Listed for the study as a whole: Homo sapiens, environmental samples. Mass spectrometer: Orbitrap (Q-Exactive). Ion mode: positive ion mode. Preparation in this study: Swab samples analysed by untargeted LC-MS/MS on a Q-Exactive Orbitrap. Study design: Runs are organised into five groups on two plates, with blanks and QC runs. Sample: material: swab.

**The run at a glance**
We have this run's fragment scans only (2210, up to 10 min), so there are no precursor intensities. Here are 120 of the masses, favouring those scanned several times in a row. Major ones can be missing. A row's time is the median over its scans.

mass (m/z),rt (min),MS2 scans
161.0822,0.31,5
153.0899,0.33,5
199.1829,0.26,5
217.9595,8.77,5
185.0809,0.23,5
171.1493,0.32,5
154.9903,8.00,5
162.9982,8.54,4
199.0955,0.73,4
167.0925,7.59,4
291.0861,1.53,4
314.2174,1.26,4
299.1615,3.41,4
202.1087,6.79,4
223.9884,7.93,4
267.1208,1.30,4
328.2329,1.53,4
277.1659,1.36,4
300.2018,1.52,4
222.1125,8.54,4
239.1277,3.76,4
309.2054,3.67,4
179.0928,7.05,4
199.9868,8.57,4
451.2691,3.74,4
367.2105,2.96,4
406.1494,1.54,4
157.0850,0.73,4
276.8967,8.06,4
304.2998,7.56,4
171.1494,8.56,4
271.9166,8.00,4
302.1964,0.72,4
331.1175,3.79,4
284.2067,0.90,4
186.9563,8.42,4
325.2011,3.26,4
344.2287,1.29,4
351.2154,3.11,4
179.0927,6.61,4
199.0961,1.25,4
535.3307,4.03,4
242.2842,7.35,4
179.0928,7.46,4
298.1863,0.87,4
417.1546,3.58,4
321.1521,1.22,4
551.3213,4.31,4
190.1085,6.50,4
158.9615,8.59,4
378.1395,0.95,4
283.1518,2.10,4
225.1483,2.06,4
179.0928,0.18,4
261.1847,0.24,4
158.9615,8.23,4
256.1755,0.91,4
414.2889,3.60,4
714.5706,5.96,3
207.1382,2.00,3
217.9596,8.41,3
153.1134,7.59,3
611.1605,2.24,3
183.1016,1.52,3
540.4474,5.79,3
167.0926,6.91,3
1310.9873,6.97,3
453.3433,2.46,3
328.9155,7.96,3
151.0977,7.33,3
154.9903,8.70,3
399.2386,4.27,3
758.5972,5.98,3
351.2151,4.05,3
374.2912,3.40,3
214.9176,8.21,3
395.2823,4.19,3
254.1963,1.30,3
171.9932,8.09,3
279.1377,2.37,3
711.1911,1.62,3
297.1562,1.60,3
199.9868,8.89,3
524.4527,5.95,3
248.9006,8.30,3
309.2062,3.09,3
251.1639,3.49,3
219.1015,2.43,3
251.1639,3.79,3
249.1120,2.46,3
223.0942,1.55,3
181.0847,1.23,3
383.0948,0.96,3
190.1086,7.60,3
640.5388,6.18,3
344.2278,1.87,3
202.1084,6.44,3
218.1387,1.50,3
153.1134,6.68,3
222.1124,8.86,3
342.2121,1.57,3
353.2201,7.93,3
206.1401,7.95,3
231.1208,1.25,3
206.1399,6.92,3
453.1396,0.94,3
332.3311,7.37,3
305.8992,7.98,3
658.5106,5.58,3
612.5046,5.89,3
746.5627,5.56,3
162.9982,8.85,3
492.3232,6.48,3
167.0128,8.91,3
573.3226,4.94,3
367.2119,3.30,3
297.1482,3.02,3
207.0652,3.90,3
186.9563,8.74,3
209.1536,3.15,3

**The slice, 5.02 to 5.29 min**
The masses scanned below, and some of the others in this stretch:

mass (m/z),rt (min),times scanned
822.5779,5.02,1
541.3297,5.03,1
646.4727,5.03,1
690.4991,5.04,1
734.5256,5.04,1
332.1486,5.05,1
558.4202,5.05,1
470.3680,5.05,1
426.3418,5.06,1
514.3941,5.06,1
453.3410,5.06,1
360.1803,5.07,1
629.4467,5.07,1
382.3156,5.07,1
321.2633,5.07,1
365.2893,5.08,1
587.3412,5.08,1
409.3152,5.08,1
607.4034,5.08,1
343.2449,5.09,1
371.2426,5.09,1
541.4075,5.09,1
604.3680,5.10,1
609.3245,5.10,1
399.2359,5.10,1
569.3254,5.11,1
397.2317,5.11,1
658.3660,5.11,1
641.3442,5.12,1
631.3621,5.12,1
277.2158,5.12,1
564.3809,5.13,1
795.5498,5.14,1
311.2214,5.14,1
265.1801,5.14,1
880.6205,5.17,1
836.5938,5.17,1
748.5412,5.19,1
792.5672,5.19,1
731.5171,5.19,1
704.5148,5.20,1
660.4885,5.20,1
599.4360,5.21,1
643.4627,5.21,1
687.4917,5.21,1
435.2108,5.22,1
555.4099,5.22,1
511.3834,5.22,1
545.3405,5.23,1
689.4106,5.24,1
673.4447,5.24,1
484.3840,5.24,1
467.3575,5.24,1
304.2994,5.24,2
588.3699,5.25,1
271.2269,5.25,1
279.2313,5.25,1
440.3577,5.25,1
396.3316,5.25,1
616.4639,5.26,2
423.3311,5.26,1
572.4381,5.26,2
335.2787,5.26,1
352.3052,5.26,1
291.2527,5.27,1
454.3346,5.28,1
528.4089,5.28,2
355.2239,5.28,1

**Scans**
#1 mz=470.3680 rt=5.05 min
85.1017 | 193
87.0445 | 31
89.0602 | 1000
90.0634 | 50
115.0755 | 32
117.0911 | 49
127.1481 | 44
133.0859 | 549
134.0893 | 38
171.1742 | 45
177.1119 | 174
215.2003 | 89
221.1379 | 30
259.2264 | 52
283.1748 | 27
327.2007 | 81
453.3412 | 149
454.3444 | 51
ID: Tentatively CCCCCCCCCOCCOCCOCCOCCOCCOCCOCCO (C23H48O8, [M+NH4]+). Class: Organooxygen compounds.
Peaks:
- 453.3412 C23H49O8+ (loss of NH3)
- 327.2007 C14H31O8+ (loss of C9H21N)
- 215.2003 C13H27O2+
- 177.1119 C8H17O4+
- 171.1742 C11H23O+
- 133.0859 C6H13O3+
- 127.1481 C9H19+
- 117.0911 C6H13O2+
- 89.0602 C4H9O2+
- 85.1017 C6H13+
Candidates for C23H48O8 [M+NH4]+, with the chance of each:
- 62% CCCCCCCCCOCCOCCOCCOCCOCCOCCOCCO
- 38% something else

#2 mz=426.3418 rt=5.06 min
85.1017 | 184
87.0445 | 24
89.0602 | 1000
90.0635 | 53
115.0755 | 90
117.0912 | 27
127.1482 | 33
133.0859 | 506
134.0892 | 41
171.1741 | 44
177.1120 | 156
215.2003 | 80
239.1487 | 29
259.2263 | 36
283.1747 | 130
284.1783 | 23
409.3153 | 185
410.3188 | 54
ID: Tentatively CCCCCCCCCOCCOCCOCCOCCOCCOCCO (C21H44O7, [M+NH4]+). Class: Organooxygen compounds.
Peaks:
- 409.3153 C21H45O7+ (loss of NH3)
- 283.1747 C12H27O7+ (loss of C9H21N)
- 215.2003 C13H27O2+
- 177.1120 C8H17O4+
- 171.1741 C11H23O+
- 133.0859 C6H13O3+
- 115.0755 C6H11O2+
- 89.0602 C4H9O2+
- 85.1017 C6H13+
Candidates for C21H44O7 [M+NH4]+, with the chance of each:
- 65% CCCCCCCCCOCCOCCOCCOCCOCCOCCO
- 35% something else

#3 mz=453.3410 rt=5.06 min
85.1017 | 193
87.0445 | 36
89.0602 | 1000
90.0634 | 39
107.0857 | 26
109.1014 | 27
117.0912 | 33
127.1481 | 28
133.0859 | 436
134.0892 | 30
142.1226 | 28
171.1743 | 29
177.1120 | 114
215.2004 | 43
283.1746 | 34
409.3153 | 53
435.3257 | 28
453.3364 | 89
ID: Comes out with scan 1, and the two masses fit one molecule, C23H48O8, as [M+NH4]+ there and [M+H]+ here. The ion is then C23H49O8+.
Peaks:
- 409.3153 C21H45O7+ (loss of C2H4O)
- 215.2004 C13H27O2+
- 177.1120 C8H17O4+
- 133.0859 C6H13O3+
- 89.0602 C4H9O2+
- 85.1017 C6H13+
Candidates for C23H48O8 [M+H]+, with the chance of each:
- 37% CCCCCCCCCOCCOCCOCCOCCOCCOCCOCCO
- 63% something else

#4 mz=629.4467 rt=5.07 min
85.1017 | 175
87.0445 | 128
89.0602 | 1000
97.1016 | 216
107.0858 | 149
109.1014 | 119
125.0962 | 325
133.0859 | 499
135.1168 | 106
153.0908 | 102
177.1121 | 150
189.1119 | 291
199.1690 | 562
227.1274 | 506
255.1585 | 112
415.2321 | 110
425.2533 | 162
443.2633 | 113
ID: C31H65O12+; most likely C31H64O12 as [M+H]+. No structure assigned. Class: Organooxygen compounds.
Peaks:
- 255.1585 C14H23O4+
- 227.1274 C12H19O4+
- 199.1690 C12H23O2+
- 189.1119 C9H17O4+
- 177.1121 C8H17O4+
- 153.0908 C9H13O2+
- 135.1168 C10H15+
- 133.0859 C6H13O3+
- 125.0962 C8H13O+
- 109.1014 C8H13+
- 107.0858 C8H11+
- 97.1016 C7H13+
- 89.0602 C4H9O2+
- 87.0445 C4H7O2+
- 85.1017 C6H13+
Candidates for C31H64O12 [M+H]+, with the chance of each:
- 35% CCCCCCCCCOCCOCCOCCOCCOCCOCCOCCOCCOCCOCCOCCO
- 65% something else

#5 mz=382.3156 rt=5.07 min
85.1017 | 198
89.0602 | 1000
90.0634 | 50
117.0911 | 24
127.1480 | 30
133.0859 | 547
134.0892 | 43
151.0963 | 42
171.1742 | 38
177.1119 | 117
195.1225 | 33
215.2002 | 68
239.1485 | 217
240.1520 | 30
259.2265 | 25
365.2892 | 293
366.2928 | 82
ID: C19H44NO6+; most likely C19H40O6 as [M+NH4]+. No structure assigned. Class: Organooxygen compounds.
Peaks:
- 365.2892 C19H41O6+ (loss of NH3)
- 239.1485 C10H23O6+ (loss of C9H21N)
- 177.1119 C8H17O4+
- 151.0963 C6H15O4+
- 133.0859 C6H13O3+
- 89.0602 C4H9O2+
- 85.1017 C6H13+

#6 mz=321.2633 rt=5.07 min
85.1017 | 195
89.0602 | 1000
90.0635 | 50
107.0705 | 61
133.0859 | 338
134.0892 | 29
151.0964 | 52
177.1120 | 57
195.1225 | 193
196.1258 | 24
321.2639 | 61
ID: C17H37O5+; most likely C17H36O5 as [M+H]+. No structure assigned. Class: Organooxygen compounds.
Peaks:
- 321.2639 C17H37O5+ precursor
- 195.1225 C8H19O5+ (loss of C9H18)
- 151.0964 C6H15O4+ (loss of C11H22O)
- 107.0705 C4H11O3+
- 85.1017 C6H13+
Candidates for C17H36O5 [M+H]+, with the chance of each:
- 49% 2-[2-[2-(2-nonoxyethoxy)ethoxy]ethoxy]ethanol, CCCCCCCCCOCCOCCOCCOCCO
- 4% 2-[2-[2-[2-(7-methyloctoxy)ethoxy]ethoxy]ethoxy]ethanol, CC(C)CCCCCCOCCOCCOCCOCCO
- 4% 2-[2-[2-[2-(2-methyloctoxy)ethoxy]ethoxy]ethoxy]ethanol, CCCCCCC(C)COCCOCCOCCOCCO
- 4% 2-[2-[2-[2-(3-methyloctoxy)ethoxy]ethoxy]ethoxy]ethanol, CCCCCC(C)CCOCCOCCOCCOCCO
- 3% 2-[2-[2-[2-(6-methyloctoxy)ethoxy]ethoxy]ethoxy]ethanol, CCC(C)CCCCCOCCOCCOCCOCCO
- 36% something else

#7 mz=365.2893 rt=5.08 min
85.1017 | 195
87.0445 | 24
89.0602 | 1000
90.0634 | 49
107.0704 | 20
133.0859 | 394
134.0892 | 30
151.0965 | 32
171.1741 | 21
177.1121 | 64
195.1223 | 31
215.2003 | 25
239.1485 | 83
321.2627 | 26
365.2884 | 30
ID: Appears at about the same time as scan 5, and together they fit one molecule, C19H40O6, as [M+NH4]+ there and [M+H]+ here. So this ion is probably C19H41O6+.
Peaks:
- 365.2884 C19H41O6+ precursor
- 239.1485 C10H23O6+ (loss of C9H18)
- 177.1121 C8H17O4+ (loss of C11H24O2)
- 133.0859 C6H13O3+
- 89.0602 C4H9O2+
- 85.1017 C6H13+
Candidates for C19H40O6 [M+H]+, with the chance of each:
- 44% 3,6,9,12,15-Pentaoxatetracosan-1-ol, CCCCCCCCCOCCOCCOCCOCCOCCO
- 6% CCCCCC(C)CCOCCOCCOCCOCCOCCO
- 4% CCCCCCC(C)COCCOCCOCCOCCOCCO
- 4% CC(C)CCCCCCOCCOCCOCCOCCOCCO
- 3% CCC(C)CCCCCOCCOCCOCCOCCOCCO
- 39% something else

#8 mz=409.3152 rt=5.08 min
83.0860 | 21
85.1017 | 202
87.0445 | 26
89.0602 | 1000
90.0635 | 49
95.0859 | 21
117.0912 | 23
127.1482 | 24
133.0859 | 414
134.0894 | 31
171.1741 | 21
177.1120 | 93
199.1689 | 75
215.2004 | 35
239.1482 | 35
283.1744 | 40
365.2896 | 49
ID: Comes out with scan 2, and the two masses fit one molecule, C21H44O7, as [M+NH4]+ there and [M+H]+ here. So this ion is probably C21H45O7+.
Peaks:
- 365.2896 C19H41O6+ (loss of C2H4O)
- 283.1744 C12H27O7+ (loss of C9H18)
- 199.1689 C12H23O2+
- 177.1120 C8H17O4+
- 133.0859 C6H13O3+
- 89.0602 C4H9O2+
- 85.1017 C6H13+
Candidates for C21H44O7 [M+H]+, with the chance of each:
- 49% CCCCCCCCCOCCOCCOCCOCCOCCOCCO
- 51% something else

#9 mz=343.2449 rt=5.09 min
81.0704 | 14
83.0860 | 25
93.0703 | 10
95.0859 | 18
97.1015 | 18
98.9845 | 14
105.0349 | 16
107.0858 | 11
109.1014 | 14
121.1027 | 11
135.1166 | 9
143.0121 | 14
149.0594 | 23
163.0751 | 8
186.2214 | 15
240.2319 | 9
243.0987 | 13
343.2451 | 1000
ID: Appears at about the same time as scan 6, and together they fit one molecule, C17H36O5, as [M+H]+ there and [M+Na]+ here. That would make the ion C17H36NaO5+.
Peaks:
- 343.2451 C17H36NaO5+ precursor
- 135.1166 C10H15+
- 109.1014 C8H13+
- 107.0858 C8H11+
- 97.1015 C7H13+
- 95.0859 C7H11+
- 93.0703 C7H9+
- 83.0860 C6H11+
- 81.0704 C6H9+

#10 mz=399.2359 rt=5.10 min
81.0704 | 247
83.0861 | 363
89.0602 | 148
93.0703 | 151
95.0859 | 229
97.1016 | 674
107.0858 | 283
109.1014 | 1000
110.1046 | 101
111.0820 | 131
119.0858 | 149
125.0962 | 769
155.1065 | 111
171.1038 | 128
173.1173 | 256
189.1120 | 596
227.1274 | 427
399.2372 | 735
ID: Composition C21H35O7+; not identified further. May be an in-source fragment.
Peaks:
- 399.2372 C21H35O7+ precursor
- 227.1274 C12H19O4+ (loss of C9H16O3)
- 189.1120 C9H17O4+
- 173.1173 C9H17O3+
- 155.1065 C9H15O2+
- 125.0962 C8H13O+
- 119.0858 C9H11+
- 109.1014 C8H13+
- 107.0858 C8H11+
- 97.1016 C7H13+
- 95.0859 C7H11+
- 93.0703 C7H9+
- 89.0602 C4H9O2+
- 83.0861 C6H11+
- 81.0704 C6H9+

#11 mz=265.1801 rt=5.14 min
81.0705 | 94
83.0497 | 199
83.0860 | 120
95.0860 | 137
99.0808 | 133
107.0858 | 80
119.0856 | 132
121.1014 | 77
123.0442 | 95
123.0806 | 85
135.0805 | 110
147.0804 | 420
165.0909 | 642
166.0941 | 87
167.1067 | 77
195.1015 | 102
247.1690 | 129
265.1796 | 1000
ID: Composition C16H25O3+; not identified further.
Peaks:
- 265.1796 C16H25O3+ precursor
- 247.1690 C16H23O2+ (loss of H2O)
- 195.1015 C11H15O3+ (loss of C5H10)
- 167.1067 C10H15O2+ (loss of C6H10O)
- 165.0909 C10H13O2+ (loss of C6H12O)
- 147.0804 C10H11O+ (loss of C6H14O2)
- 135.0805 C9H11O+ (loss of C7H14O2)
- 123.0806 C8H11O+ (loss of C8H14O2)
- 123.0442 C7H7O2+ (loss of C9H18O)
- 121.1014 C9H13+ (loss of C7H12O3)
- 119.0856 C9H11+ (loss of C7H14O3)
- 107.0858 C8H11+ (loss of C8H14O3)
- 99.0808 C6H11O+ (loss of C10H14O2)
- 95.0860 C7H11+ (loss of C9H14O3)
- 83.0860 C6H11+ (loss of C10H14O3)
- 83.0497 C5H7O+ (loss of C11H18O2)
- 81.0705 C6H9+ (loss of C10H16O3)

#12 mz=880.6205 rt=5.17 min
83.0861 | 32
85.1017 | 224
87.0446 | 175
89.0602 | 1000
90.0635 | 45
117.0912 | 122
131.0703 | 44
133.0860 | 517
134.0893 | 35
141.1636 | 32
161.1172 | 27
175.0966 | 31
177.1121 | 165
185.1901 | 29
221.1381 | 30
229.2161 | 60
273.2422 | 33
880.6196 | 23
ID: C42H90NO17+; most likely C42H86O17 as [M+NH4]+. No structure assigned. Class: Organooxygen compounds.
Peaks:
- 880.6196 C42H90NO17+ precursor
- 229.2161 C14H29O2+
- 177.1121 C8H17O4+
- 133.0860 C6H13O3+
- 131.0703 C6H11O3+
- 117.0912 C6H13O2+
- 89.0602 C4H9O2+
- 87.0446 C4H7O2+
- 85.1017 C6H13+

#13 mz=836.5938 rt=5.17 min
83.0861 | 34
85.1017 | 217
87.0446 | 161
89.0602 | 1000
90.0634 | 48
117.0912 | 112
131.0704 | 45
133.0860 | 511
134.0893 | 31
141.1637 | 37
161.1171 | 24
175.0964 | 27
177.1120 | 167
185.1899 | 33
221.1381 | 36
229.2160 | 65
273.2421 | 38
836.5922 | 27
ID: C40H86NO16+; most likely C40H82O16 as [M+NH4]+. No structure assigned. Class: Organooxygen compounds.
Peaks:
- 836.5922 C40H86NO16+ precursor
- 229.2160 C14H29O2+
- 177.1120 C8H17O4+
- 133.0860 C6H13O3+
- 131.0704 C6H11O3+
- 117.0912 C6H13O2+
- 89.0602 C4H9O2+
- 87.0446 C4H7O2+
- 85.1017 C6H13+
Candidates for C40H82O16 [M+NH4]+, with the chance of each:
- 43% CCCCCCCCCCOCCOCCOCCOCCOCCOCCOCCOCCOCCOCCOCCOCCOCCOCCOCCO
- 57% something else

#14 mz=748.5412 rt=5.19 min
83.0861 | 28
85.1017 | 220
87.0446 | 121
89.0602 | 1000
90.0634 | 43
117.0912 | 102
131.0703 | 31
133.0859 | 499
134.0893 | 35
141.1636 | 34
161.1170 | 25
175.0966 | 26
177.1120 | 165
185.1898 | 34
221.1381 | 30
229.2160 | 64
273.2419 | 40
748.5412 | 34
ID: Tentatively CCCCCCCCCCOCCOCCOCCOCCOCCOCCOCCOCCOCCOCCOCCOCCOCCO or a related isomer (C36H74O14, [M+NH4]+). Class: Organooxygen compounds.
Peaks:
- 748.5412 C36H78NO14+ precursor
- 229.2160 C14H29O2+
- 177.1120 C8H17O4+
- 133.0859 C6H13O3+
- 117.0912 C6H13O2+
- 89.0602 C4H9O2+
- 87.0446 C4H7O2+
- 85.1017 C6H13+

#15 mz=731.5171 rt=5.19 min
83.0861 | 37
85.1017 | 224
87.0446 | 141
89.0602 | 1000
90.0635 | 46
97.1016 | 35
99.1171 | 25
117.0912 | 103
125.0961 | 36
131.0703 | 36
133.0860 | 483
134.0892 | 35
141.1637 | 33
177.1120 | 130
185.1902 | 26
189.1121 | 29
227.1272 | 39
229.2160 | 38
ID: Elutes with scan 14, and the two masses fit one molecule, C36H74O14, as [M+NH4]+ there and [M+H]+ here. The ion is then C36H75O14+.
Peaks:
- 177.1120 C8H17O4+
- 133.0860 C6H13O3+
- 117.0912 C6H13O2+
- 89.0602 C4H9O2+
- 87.0446 C4H7O2+
- 85.1017 C6H13+

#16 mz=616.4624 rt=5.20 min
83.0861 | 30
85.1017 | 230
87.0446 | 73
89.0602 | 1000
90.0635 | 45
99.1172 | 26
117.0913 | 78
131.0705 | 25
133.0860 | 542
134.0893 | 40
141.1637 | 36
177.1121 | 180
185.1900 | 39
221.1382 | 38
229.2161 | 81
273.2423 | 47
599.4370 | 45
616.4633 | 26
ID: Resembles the [M+NH4]+ spectrum of Polidocanol (CCCCCCCCCCCCOCCOCCOCCOCCOCCOCCOCCOCCOCCO, m/z 600.4681); the precursor differs by +O. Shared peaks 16, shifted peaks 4. Ion C30H66NO11+, neutral C30H62O11. Probably an extra oxygen (hydroxylated or oxidized form); the site is not known. The link is tentative.
Peaks:
- 616.4633 C30H66NO11+ precursor
- 599.4370 C30H63O11+ (loss of NH3)
- 273.2423 C16H33O3+
- 229.2161 C14H29O2+
- 221.1382 C10H21O5+
- 185.1900 C12H25O+
- 177.1121 C8H17O4+
- 133.0860 C6H13O3+
- 131.0705 C6H11O3+
- 117.0913 C6H13O2+
- 99.1172 C7H15+
- 89.0602 C4H9O2+
- 87.0446 C4H7O2+
- 85.1017 C6H13+
- 83.0861 C6H11+

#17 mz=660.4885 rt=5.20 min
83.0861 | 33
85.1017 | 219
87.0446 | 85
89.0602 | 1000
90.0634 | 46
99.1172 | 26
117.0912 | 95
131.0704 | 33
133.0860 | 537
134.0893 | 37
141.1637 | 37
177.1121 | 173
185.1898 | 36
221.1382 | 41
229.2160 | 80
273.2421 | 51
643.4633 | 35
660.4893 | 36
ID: Tentatively CCCCCCCCCCOCCOCCOCCOCCOCCOCCOCCOCCOCCOCCOCCO or a related isomer (C32H66O12, [M+NH4]+). Class: Organooxygen compounds.
Peaks:
- 660.4893 C32H70NO12+ precursor
- 273.2421 C16H33O3+
- 229.2160 C14H29O2+
- 221.1382 C10H21O5+
- 177.1121 C8H17O4+
- 133.0860 C6H13O3+
- 117.0912 C6H13O2+
- 89.0602 C4H9O2+
- 87.0446 C4H7O2+
- 85.1017 C6H13+

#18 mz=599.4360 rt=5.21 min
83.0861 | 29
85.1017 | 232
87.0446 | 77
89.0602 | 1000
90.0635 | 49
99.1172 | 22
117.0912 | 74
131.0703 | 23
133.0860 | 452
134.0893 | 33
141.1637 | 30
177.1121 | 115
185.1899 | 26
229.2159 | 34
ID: Appears at about the same time as scan 16, and the two masses fit one molecule, C30H62O11, as [M+NH4]+ there and [M+H]+ here. Tentatively CCCCCCCCCCOCCOCCOCCOCCOCCOCCOCCOCCOCCOCCO or a related isomer (C30H62O11, [M+H]+). Class: Organooxygen compounds.
Peaks:
- 177.1121 C8H17O4+
- 133.0860 C6H13O3+
- 117.0912 C6H13O2+
- 89.0602 C4H9O2+
- 87.0446 C4H7O2+
- 85.1017 C6H13+

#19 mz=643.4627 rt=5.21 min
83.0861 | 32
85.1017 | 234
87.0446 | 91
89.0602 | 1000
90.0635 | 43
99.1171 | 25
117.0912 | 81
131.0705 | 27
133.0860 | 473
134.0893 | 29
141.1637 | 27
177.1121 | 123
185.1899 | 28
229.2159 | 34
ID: Comes out with scan 17, and the two masses fit one molecule, C32H66O12, as [M+NH4]+ there and [M+H]+ here. The ion is then C32H67O12+.
Peaks:
- 177.1121 C8H17O4+
- 133.0860 C6H13O3+
- 117.0912 C6H13O2+
- 89.0602 C4H9O2+
- 87.0446 C4H7O2+
- 85.1017 C6H13+

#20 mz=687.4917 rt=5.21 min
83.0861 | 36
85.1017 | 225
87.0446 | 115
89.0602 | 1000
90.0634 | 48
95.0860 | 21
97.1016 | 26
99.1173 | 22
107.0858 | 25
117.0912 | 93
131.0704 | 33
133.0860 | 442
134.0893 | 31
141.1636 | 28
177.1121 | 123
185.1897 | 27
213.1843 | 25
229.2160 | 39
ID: Tentatively CCCCCCCCCCOCCOCCOCCOCCOCCOCCOCCOCCOCCOCCOCCOCCO or a related isomer (C34H70O13, [M+H]+).
Peaks:
- 177.1121 C8H17O4+
- 133.0860 C6H13O3+
- 117.0912 C6H13O2+
- 89.0602 C4H9O2+
- 87.0446 C4H7O2+
- 85.1017 C6H13+

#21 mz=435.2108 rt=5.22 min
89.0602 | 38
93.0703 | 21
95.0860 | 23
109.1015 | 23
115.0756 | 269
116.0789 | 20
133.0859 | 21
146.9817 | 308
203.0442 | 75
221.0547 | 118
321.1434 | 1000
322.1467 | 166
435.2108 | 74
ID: C18H37NaO8P+; most likely C18H37O8P as [M+Na]+. No structure assigned. Class: Organic phosphoric acids and derivatives.
Peaks:
- 435.2108 C18H37NaO8P+ precursor
- 321.1434 C12H27NaO6P+ (loss of C6H10O2)
- 221.0547 C6H15NaO5P+
- 203.0442 C6H13NaO4P+
- 146.9817 C2H5NaO4P+
- 115.0756 C6H11O2+
Candidates for C18H37O8P [M+Na]+, with the chance of each:
- 11% bis(2-butoxyethyl) 2-(4-oxobutoxy)ethyl phosphate, CCCCOCCOP(=O)(OCCOCCCC)OCCOCCCC=O
- 8% CCCCOCCOP(=O)(OCCOCCCC)OCCOC(=O)CCC (in silico)
- 3% CCCCOCCOP(=O)(OCCOCCCC)OCCOC(=O)C(C)C (in silico)
- 78% something else

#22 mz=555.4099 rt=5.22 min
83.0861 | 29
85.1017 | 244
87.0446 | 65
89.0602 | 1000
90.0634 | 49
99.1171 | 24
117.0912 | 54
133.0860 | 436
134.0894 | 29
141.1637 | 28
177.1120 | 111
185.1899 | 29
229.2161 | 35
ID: Composition C28H59O10+; not identified further. Class: Organooxygen compounds.
Peaks:
- 177.1120 C8H17O4+
- 133.0860 C6H13O3+
- 117.0912 C6H13O2+
- 89.0602 C4H9O2+
- 87.0446 C4H7O2+
- 85.1017 C6H13+

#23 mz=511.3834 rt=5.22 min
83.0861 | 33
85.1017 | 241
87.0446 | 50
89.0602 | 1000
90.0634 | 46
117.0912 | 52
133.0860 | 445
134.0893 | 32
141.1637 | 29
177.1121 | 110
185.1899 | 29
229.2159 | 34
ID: Tentatively CCCCCCCCCCOCCOCCOCCOCCOCCOCCOCCOCCO or a related isomer (C26H54O9, [M+H]+). Class: Organooxygen compounds.
Peaks:
- 177.1121 C8H17O4+
- 133.0860 C6H13O3+
- 117.0912 C6H13O2+
- 89.0602 C4H9O2+
- 87.0446 C4H7O2+
- 85.1017 C6H13+

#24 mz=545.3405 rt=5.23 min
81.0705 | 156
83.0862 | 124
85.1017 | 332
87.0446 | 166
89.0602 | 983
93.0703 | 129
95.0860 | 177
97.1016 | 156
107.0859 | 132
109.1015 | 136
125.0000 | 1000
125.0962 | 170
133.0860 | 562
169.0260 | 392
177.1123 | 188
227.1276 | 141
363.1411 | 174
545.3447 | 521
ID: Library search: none. Formula: undetermined. Small ions: 133.0860 C6H13O3+, 125.0962 C8H13O+, 109.1015 C8H13+, 107.0859 C8H11+, 97.1016 C7H13+, 95.0860 C7H11+, 93.0703 C7H9+, 89.0602 C4H9O2+, 87.0446 C4H7O2+, 85.1017 C6H13+, 83.0862 C6H11+, 81.0705 C6H9+. Commonly read as 133.0860 (polyethylene glycol unit), 89.0602 (polyethylene glycol unit), though other structures fit.

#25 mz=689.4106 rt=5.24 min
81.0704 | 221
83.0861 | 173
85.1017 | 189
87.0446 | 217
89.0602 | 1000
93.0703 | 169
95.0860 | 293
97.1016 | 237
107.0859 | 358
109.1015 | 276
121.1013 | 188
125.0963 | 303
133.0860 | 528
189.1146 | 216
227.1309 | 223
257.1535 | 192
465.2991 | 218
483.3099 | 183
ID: C35H61O13+; most likely C35H60O13 as [M+H]+. No structure assigned. A better scan would help confirm this.
Peaks:
- 257.1535 C17H21O2+
- 133.0860 C6H13O3+
- 125.0963 C8H13O+
- 121.1013 C9H13+
- 109.1015 C8H13+
- 107.0859 C8H11+
- 97.1016 C7H13+
- 95.0860 C7H11+
- 93.0703 C7H9+
- 89.0602 C4H9O2+
- 87.0446 C4H7O2+
- 85.1017 C6H13+
- 83.0861 C6H11+
- 81.0704 C6H9+

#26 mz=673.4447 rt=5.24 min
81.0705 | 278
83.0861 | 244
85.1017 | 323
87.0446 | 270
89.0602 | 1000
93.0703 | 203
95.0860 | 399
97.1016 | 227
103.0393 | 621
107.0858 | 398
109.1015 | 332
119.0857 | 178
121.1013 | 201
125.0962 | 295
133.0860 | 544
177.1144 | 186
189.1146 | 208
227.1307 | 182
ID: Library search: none. Formula: undetermined. Small ions: 133.0860 C6H13O3+, 125.0962 C8H13O+, 121.1013 C9H13+, 119.0857 C9H11+, 109.1015 C8H13+, 107.0858 C8H11+, 103.0393 C4H7O3+, 97.1016 C7H13+, 95.0860 C7H11+, 93.0703 C7H9+, 89.0602 C4H9O2+, 87.0446 C4H7O2+, 85.1017 C6H13+, 83.0861 C6H11+, 81.0705 C6H9+. Commonly read as 133.0860 (polyethylene glycol unit), 89.0602 (polyethylene glycol unit), though other structures fit.

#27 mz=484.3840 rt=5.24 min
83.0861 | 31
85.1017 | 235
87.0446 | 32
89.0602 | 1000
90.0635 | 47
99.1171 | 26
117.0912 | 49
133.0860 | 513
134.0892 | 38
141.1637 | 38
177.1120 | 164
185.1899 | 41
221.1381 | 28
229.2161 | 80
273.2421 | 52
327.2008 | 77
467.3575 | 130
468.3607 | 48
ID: Tentatively CCCCCCCCCCOCCOCCOCCOCCOCCOCCOCCO or a related isomer (C24H50O8, [M+NH4]+). Class: Organooxygen compounds.
Peaks:
- 467.3575 C24H51O8+ (loss of NH3)
- 327.2008 C14H31O8+ (loss of C10H23N)
- 229.2161 C14H29O2+
- 185.1899 C12H25O+
- 177.1120 C8H17O4+
- 133.0860 C6H13O3+
- 117.0912 C6H13O2+
- 89.0602 C4H9O2+
- 85.1017 C6H13+

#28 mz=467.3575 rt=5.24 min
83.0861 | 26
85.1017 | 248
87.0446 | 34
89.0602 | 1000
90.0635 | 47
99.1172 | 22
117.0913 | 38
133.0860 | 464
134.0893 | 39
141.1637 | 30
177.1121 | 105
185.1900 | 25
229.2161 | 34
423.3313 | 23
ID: Comes out with scan 27, and together they fit one molecule, C24H50O8, as [M+NH4]+ there and [M+H]+ here. The ion is then C24H51O8+.
Peaks:
- 177.1121 C8H17O4+
- 133.0860 C6H13O3+
- 89.0602 C4H9O2+
- 85.1017 C6H13+

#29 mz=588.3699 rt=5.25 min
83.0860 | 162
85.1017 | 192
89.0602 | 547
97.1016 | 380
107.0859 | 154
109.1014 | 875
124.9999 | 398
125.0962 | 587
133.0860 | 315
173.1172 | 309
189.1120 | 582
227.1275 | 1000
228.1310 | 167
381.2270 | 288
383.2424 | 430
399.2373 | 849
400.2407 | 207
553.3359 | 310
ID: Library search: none. Formula: undetermined. Small ions: 173.1172 C9H17O3+, 133.0860 C6H13O3+, 125.0962 C8H13O+, 109.1014 C8H13+, 107.0859 C8H11+, 97.1016 C7H13+, 89.0602 C4H9O2+, 85.1017 C6H13+, 83.0860 C6H11+. Commonly read as 133.0860 (polyethylene glycol unit), 89.0602 (polyethylene glycol unit), though other structures fit.

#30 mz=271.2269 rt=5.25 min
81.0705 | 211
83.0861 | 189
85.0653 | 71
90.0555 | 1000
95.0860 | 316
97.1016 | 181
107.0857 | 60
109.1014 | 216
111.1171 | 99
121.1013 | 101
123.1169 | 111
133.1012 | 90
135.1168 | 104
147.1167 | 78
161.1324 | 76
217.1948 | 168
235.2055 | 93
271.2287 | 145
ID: C16H31O3+; most likely C16H30O3 as [M+H]+. No structure assigned.
Peaks:
- 271.2287 C16H31O3+ precursor
- 235.2055 C16H27O+ (loss of 2 H2O)
- 217.1948 C16H25+ (loss of 3 H2O)
- 147.1167 C11H15+
- 135.1168 C10H15+
- 133.1012 C10H13+
- 123.1169 C9H15+ (loss of C7H16O3)
- 121.1013 C9H13+
- 111.1171 C8H15+ (loss of C8H16O3)
- 109.1014 C8H13+ (loss of C8H18O3)
- 107.0857 C8H11+
- 97.1016 C7H13+ (loss of C9H18O3)
- 95.0860 C7H11+ (loss of C9H20O3)
- 85.0653 C5H9O+ (loss of C11H22O2)
- 83.0861 C6H11+ (loss of C10H20O3)
- 81.0705 C6H9+ (loss of C10H22O3)

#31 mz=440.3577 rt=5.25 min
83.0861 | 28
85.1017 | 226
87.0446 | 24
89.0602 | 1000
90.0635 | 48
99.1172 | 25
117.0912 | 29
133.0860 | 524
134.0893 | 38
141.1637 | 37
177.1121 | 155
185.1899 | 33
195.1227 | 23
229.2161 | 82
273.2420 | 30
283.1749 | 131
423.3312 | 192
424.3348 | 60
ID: Tentatively CCCCCCCCCCOCCOCCOCCOCCOCCOCCO or a related isomer (C22H46O7, [M+NH4]+). Class: Organooxygen compounds.
Peaks:
- 423.3312 C22H47O7+ (loss of NH3)
- 283.1749 C12H27O7+ (loss of C10H23N)
- 229.2161 C14H29O2+
- 177.1121 C8H17O4+
- 133.0860 C6H13O3+
- 89.0602 C4H9O2+
- 85.1017 C6H13+
Candidates for C22H46O7 [M+NH4]+, with the chance of each:
- 40% CCCCCCCCCCOCCOCCOCCOCCOCCOCCO
- 6% CC(C)CCCCCCCOCCOCCOCCOCCOCCOCCO
- 54% something else

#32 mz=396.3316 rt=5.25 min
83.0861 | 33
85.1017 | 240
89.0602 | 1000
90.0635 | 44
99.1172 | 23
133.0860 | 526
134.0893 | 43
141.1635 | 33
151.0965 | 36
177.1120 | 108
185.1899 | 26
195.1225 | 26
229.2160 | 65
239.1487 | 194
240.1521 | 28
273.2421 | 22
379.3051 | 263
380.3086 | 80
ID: C20H46NO6+; most likely C20H42O6 as [M+NH4]+. No structure assigned. Class: Organooxygen compounds.
Peaks:
- 379.3051 C20H43O6+ (loss of NH3)
- 239.1487 C10H23O6+ (loss of C10H23N)
- 177.1120 C8H17O4+
- 133.0860 C6H13O3+
- 89.0602 C4H9O2+
- 85.1017 C6H13+
Candidates for C20H42O6 [M+NH4]+, with the chance of each:
- 52% 2-[2-[2-[2-(2-decoxyethoxy)ethoxy]ethoxy]ethoxy]ethanol, CCCCCCCCCCOCCOCCOCCOCCOCCO
- 6% CCCCC(C)CCCCOCCOCCOCCOCCOCCO
- 5% CCCCCCC(C)CCOCCOCCOCCOCCOCCO
- 4% CC(C)CCCCCCCOCCOCCOCCOCCOCCO
- 4% CCCCCC(C)CCCOCCOCCOCCOCCOCCO
- 29% something else

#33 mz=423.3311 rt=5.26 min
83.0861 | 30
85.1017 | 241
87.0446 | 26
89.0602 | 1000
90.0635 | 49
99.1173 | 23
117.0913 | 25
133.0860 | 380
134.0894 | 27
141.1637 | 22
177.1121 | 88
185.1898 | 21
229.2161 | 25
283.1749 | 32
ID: Elutes with scan 31, and the two masses fit one molecule, C22H46O7, as [M+NH4]+ there and [M+H]+ here. Tentatively CCCCCCCCCCOCCOCCOCCOCCOCCOCCO or a related isomer (C22H46O7, [M+H]+). Class: Organooxygen compounds.
Peaks:
- 177.1121 C8H17O4+
- 133.0860 C6H13O3+
- 89.0602 C4H9O2+
- 85.1017 C6H13+

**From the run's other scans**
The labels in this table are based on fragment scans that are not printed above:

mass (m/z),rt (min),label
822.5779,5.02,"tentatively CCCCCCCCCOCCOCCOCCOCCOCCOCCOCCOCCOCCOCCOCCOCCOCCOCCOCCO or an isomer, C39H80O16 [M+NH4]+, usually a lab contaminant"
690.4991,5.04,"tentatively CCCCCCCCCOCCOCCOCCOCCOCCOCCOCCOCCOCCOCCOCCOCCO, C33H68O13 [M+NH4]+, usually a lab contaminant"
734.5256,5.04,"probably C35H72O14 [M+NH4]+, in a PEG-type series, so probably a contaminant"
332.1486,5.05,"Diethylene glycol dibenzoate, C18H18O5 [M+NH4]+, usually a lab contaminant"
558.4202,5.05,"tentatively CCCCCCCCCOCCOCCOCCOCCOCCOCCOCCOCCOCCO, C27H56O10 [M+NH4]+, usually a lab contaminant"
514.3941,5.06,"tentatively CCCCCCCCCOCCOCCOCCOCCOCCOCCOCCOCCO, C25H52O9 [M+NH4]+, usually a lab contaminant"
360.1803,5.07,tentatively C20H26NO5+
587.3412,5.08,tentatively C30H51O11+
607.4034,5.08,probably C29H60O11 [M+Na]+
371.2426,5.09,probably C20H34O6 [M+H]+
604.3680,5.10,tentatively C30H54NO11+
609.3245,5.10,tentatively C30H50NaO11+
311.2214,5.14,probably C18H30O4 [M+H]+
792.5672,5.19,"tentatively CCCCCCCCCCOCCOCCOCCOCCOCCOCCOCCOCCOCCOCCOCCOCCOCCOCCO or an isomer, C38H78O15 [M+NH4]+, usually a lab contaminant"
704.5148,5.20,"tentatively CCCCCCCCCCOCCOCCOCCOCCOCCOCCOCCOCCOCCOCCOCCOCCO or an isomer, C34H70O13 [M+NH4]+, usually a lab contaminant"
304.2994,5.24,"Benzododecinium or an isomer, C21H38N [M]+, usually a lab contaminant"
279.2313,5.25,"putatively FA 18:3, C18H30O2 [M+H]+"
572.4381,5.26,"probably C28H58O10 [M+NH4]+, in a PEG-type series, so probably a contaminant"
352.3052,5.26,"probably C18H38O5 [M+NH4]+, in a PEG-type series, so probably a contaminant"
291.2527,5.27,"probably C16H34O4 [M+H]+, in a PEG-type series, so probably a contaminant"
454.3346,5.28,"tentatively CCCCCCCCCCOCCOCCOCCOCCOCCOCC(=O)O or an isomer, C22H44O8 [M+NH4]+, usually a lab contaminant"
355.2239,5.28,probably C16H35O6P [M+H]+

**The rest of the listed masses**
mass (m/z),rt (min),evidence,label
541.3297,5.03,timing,"probably [M+2Na-H]+ of the molecule that gives 514.3941 (tentatively CCCCCCCCCOCCOCCOCCOCCOCCOCCOCCOCCO), usually a lab contaminant"
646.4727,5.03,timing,probably [M+NH4]+ of the molecule that gives 629.4467 (C31H64O12)
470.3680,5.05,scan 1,"tentatively CCCCCCCCCOCCOCCOCCOCCOCCOCCOCCO, C23H48O8 [M+NH4]+, usually a lab contaminant"
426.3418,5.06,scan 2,"tentatively CCCCCCCCCOCCOCCOCCOCCOCCOCCO, C21H44O7 [M+NH4]+, usually a lab contaminant"
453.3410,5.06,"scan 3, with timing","probably [M+H]+ of the molecule that gives 470.3680 (tentatively CCCCCCCCCOCCOCCOCCOCCOCCOCCOCCO), usually a lab contaminant"
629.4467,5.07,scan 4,probably C31H64O12 [M+H]+
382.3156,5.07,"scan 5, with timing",probably [M+NH4]+ of the molecule that gives 365.2893 (C19H40O6)
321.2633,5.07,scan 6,probably C17H36O5 [M+H]+
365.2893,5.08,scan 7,probably C19H40O6 [M+H]+
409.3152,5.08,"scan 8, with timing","probably [M+H]+ of the molecule that gives 426.3418 (tentatively CCCCCCCCCOCCOCCOCCOCCOCCOCCO), usually a lab contaminant"
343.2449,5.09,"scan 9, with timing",probably [M+Na]+ of the molecule that gives 321.2633 (C17H36O5)
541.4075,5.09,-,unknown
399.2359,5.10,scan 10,C21H35O7+
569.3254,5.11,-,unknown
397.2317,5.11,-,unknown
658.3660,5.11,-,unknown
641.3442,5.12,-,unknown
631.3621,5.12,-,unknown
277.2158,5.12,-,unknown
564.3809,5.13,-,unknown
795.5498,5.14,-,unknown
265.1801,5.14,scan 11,C16H25O3+
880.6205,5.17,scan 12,"probably C42H86O17 [M+NH4]+, in a PEG-type series, so probably a contaminant"
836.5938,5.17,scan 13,"probably C40H82O16 [M+NH4]+, in a PEG-type series, so probably a contaminant"
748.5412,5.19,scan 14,"tentatively CCCCCCCCCCOCCOCCOCCOCCOCCOCCOCCOCCOCCOCCOCCOCCOCCO or an isomer, C36H74O14 [M+NH4]+, usually a lab contaminant"
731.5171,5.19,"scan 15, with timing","probably [M+H]+ of the molecule that gives 748.5412 (C36H74O14), usually a lab contaminant"
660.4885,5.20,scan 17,"tentatively CCCCCCCCCCOCCOCCOCCOCCOCCOCCOCCOCCOCCOCCOCCO or an isomer, C32H66O12 [M+NH4]+, usually a lab contaminant"
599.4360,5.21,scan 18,"tentatively CCCCCCCCCCOCCOCCOCCOCCOCCOCCOCCOCCOCCOCCO or an isomer, C30H62O11 [M+H]+, usually a lab contaminant"
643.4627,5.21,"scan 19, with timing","probably [M+H]+ of the molecule that gives 660.4885 (tentatively CCCCCCCCCCOCCOCCOCCOCCOCCOCCOCCOCCOCCOCCOCCO or an isomer), usually a lab contaminant"
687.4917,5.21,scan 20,"tentatively CCCCCCCCCCOCCOCCOCCOCCOCCOCCOCCOCCOCCOCCOCCOCCO or an isomer, C34H70O13 [M+H]+, usually a lab contaminant"
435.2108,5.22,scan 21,probably C18H37O8P [M+Na]+
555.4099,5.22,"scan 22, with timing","probably [M+H]+ of the molecule that gives 572.4381 (C28H58O10), in a PEG-type series, so probably a contaminant"
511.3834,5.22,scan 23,"tentatively CCCCCCCCCCOCCOCCOCCOCCOCCOCCOCCOCCO or an isomer, C26H54O9 [M+H]+, usually a lab contaminant"
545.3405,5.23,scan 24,unknown
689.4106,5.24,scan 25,probably C35H60O13 [M+H]+
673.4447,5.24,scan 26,unknown
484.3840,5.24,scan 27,"tentatively CCCCCCCCCCOCCOCCOCCOCCOCCOCCOCCO or an isomer, C24H50O8 [M+NH4]+, usually a lab contaminant"
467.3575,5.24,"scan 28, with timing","probably [M+H]+ of the molecule that gives 484.3840 (tentatively CCCCCCCCCCOCCOCCOCCOCCOCCOCCOCCO or an isomer), usually a lab contaminant"
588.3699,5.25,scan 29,unknown
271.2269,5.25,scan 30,probably C16H30O3 [M+H]+
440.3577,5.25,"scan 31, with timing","probably [M+NH4]+ of the molecule that gives 423.3311 (tentatively CCCCCCCCCCOCCOCCOCCOCCOCCOCCO or an isomer), usually a lab contaminant"
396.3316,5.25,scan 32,"probably C20H42O6 [M+NH4]+, in a PEG-type series, so probably a contaminant"
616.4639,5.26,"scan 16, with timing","probably [M+NH4]+ of the molecule that gives 599.4360 (tentatively CCCCCCCCCCOCCOCCOCCOCCOCCOCCOCCOCCOCCOCCO or an isomer), usually a lab contaminant"
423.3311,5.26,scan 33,"tentatively CCCCCCCCCCOCCOCCOCCOCCOCCOCCO or an isomer, C22H46O7 [M+H]+, usually a lab contaminant"
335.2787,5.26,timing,"probably [M+H]+ of the molecule that gives 352.3052 (C18H38O5), in a PEG-type series, so probably a contaminant"
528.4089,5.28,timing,"probably [M+NH4]+ of the molecule that gives 511.3834 (tentatively CCCCCCCCCCOCCOCCOCCOCCOCCOCCOCCOCCO or an isomer), usually a lab contaminant"

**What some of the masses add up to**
- At 5.05 min, 2 masses probably come from one molecule, tentatively CCCCCCCCCOCCOCCOCCOCCOCCOCCOCCO (C23H48O8), usually a lab contaminant: 470.3680 [M+NH4]+ and 453.3410 [M+H]+.
- At 5.06 min, 2 masses probably come from one molecule, tentatively CCCCCCCCCOCCOCCOCCOCCOCCOCCO (C21H44O7), usually a lab contaminant: 426.3418 [M+NH4]+ and 409.3152 [M+H]+.
- At 5.06 min, 2 masses probably come from one molecule, tentatively CCCCCCCCCOCCOCCOCCOCCOCCOCCOCCOCCO (C25H52O9), usually a lab contaminant: 514.3941 [M+NH4]+ and 541.3297 [M+2Na-H]+.
- At 5.07 min, 2 masses probably come from one molecule, C31H64O12: 629.4467 [M+H]+ and 646.4727 [M+NH4]+.
- At 5.07 min, 2 masses probably come from one molecule, C17H36O5: 321.2633 [M+H]+ and 343.2449 [M+Na]+.
- At 5.08 min, 2 masses probably come from one molecule, C19H40O6: 365.2893 [M+H]+ and 382.3156 [M+NH4]+.
- At 5.19 min, 2 masses probably come from one molecule, tentatively CCCCCCCCCCOCCOCCOCCOCCOCCOCCOCCOCCOCCOCCOCCOCCOCCO or an isomer (C36H74O14), usually a lab contaminant: 748.5412 [M+NH4]+ and 731.5171 [M+H]+.
- At 5.20 min, 2 masses probably come from one molecule, tentatively CCCCCCCCCCOCCOCCOCCOCCOCCOCCOCCOCCOCCOCCOCCO or an isomer (C32H66O12), usually a lab contaminant: 660.4885 [M+NH4]+ and 643.4627 [M+H]+.
- At 5.21 min, 2 masses probably come from one molecule, tentatively CCCCCCCCCCOCCOCCOCCOCCOCCOCCOCCOCCOCCOCCO or an isomer (C30H62O11), usually a lab contaminant: 599.4360 [M+H]+ and 616.4639 [M+NH4]+.
- At 5.22 min, 2 masses probably come from one molecule, tentatively CCCCCCCCCCOCCOCCOCCOCCOCCOCCOCCOCCO or an isomer (C26H54O9), usually a lab contaminant: 511.3834 [M+H]+ and 528.4089 [M+NH4]+.
- At 5.24 min, 2 masses probably come from one molecule, tentatively CCCCCCCCCCOCCOCCOCCOCCOCCOCCOCCO or an isomer (C24H50O8), usually a lab contaminant: 484.3840 [M+NH4]+ and 467.3575 [M+H]+.
- At 5.26 min, 2 masses probably come from one molecule, tentatively CCCCCCCCCCOCCOCCOCCOCCOCCOCCO or an isomer (C22H46O7), usually a lab contaminant: 423.3311 [M+H]+ and 440.3577 [M+NH4]+.
- At 5.26 min, 2 masses probably come from one molecule, C28H58O10, in a PEG-type series, so probably a contaminant: 572.4381 [M+NH4]+ and 555.4099 [M+H]+.
- At 5.26 min, 2 masses probably come from one molecule, C18H38O5, in a PEG-type series, so probably a contaminant: 352.3052 [M+NH4]+ and 335.2787 [M+H]+.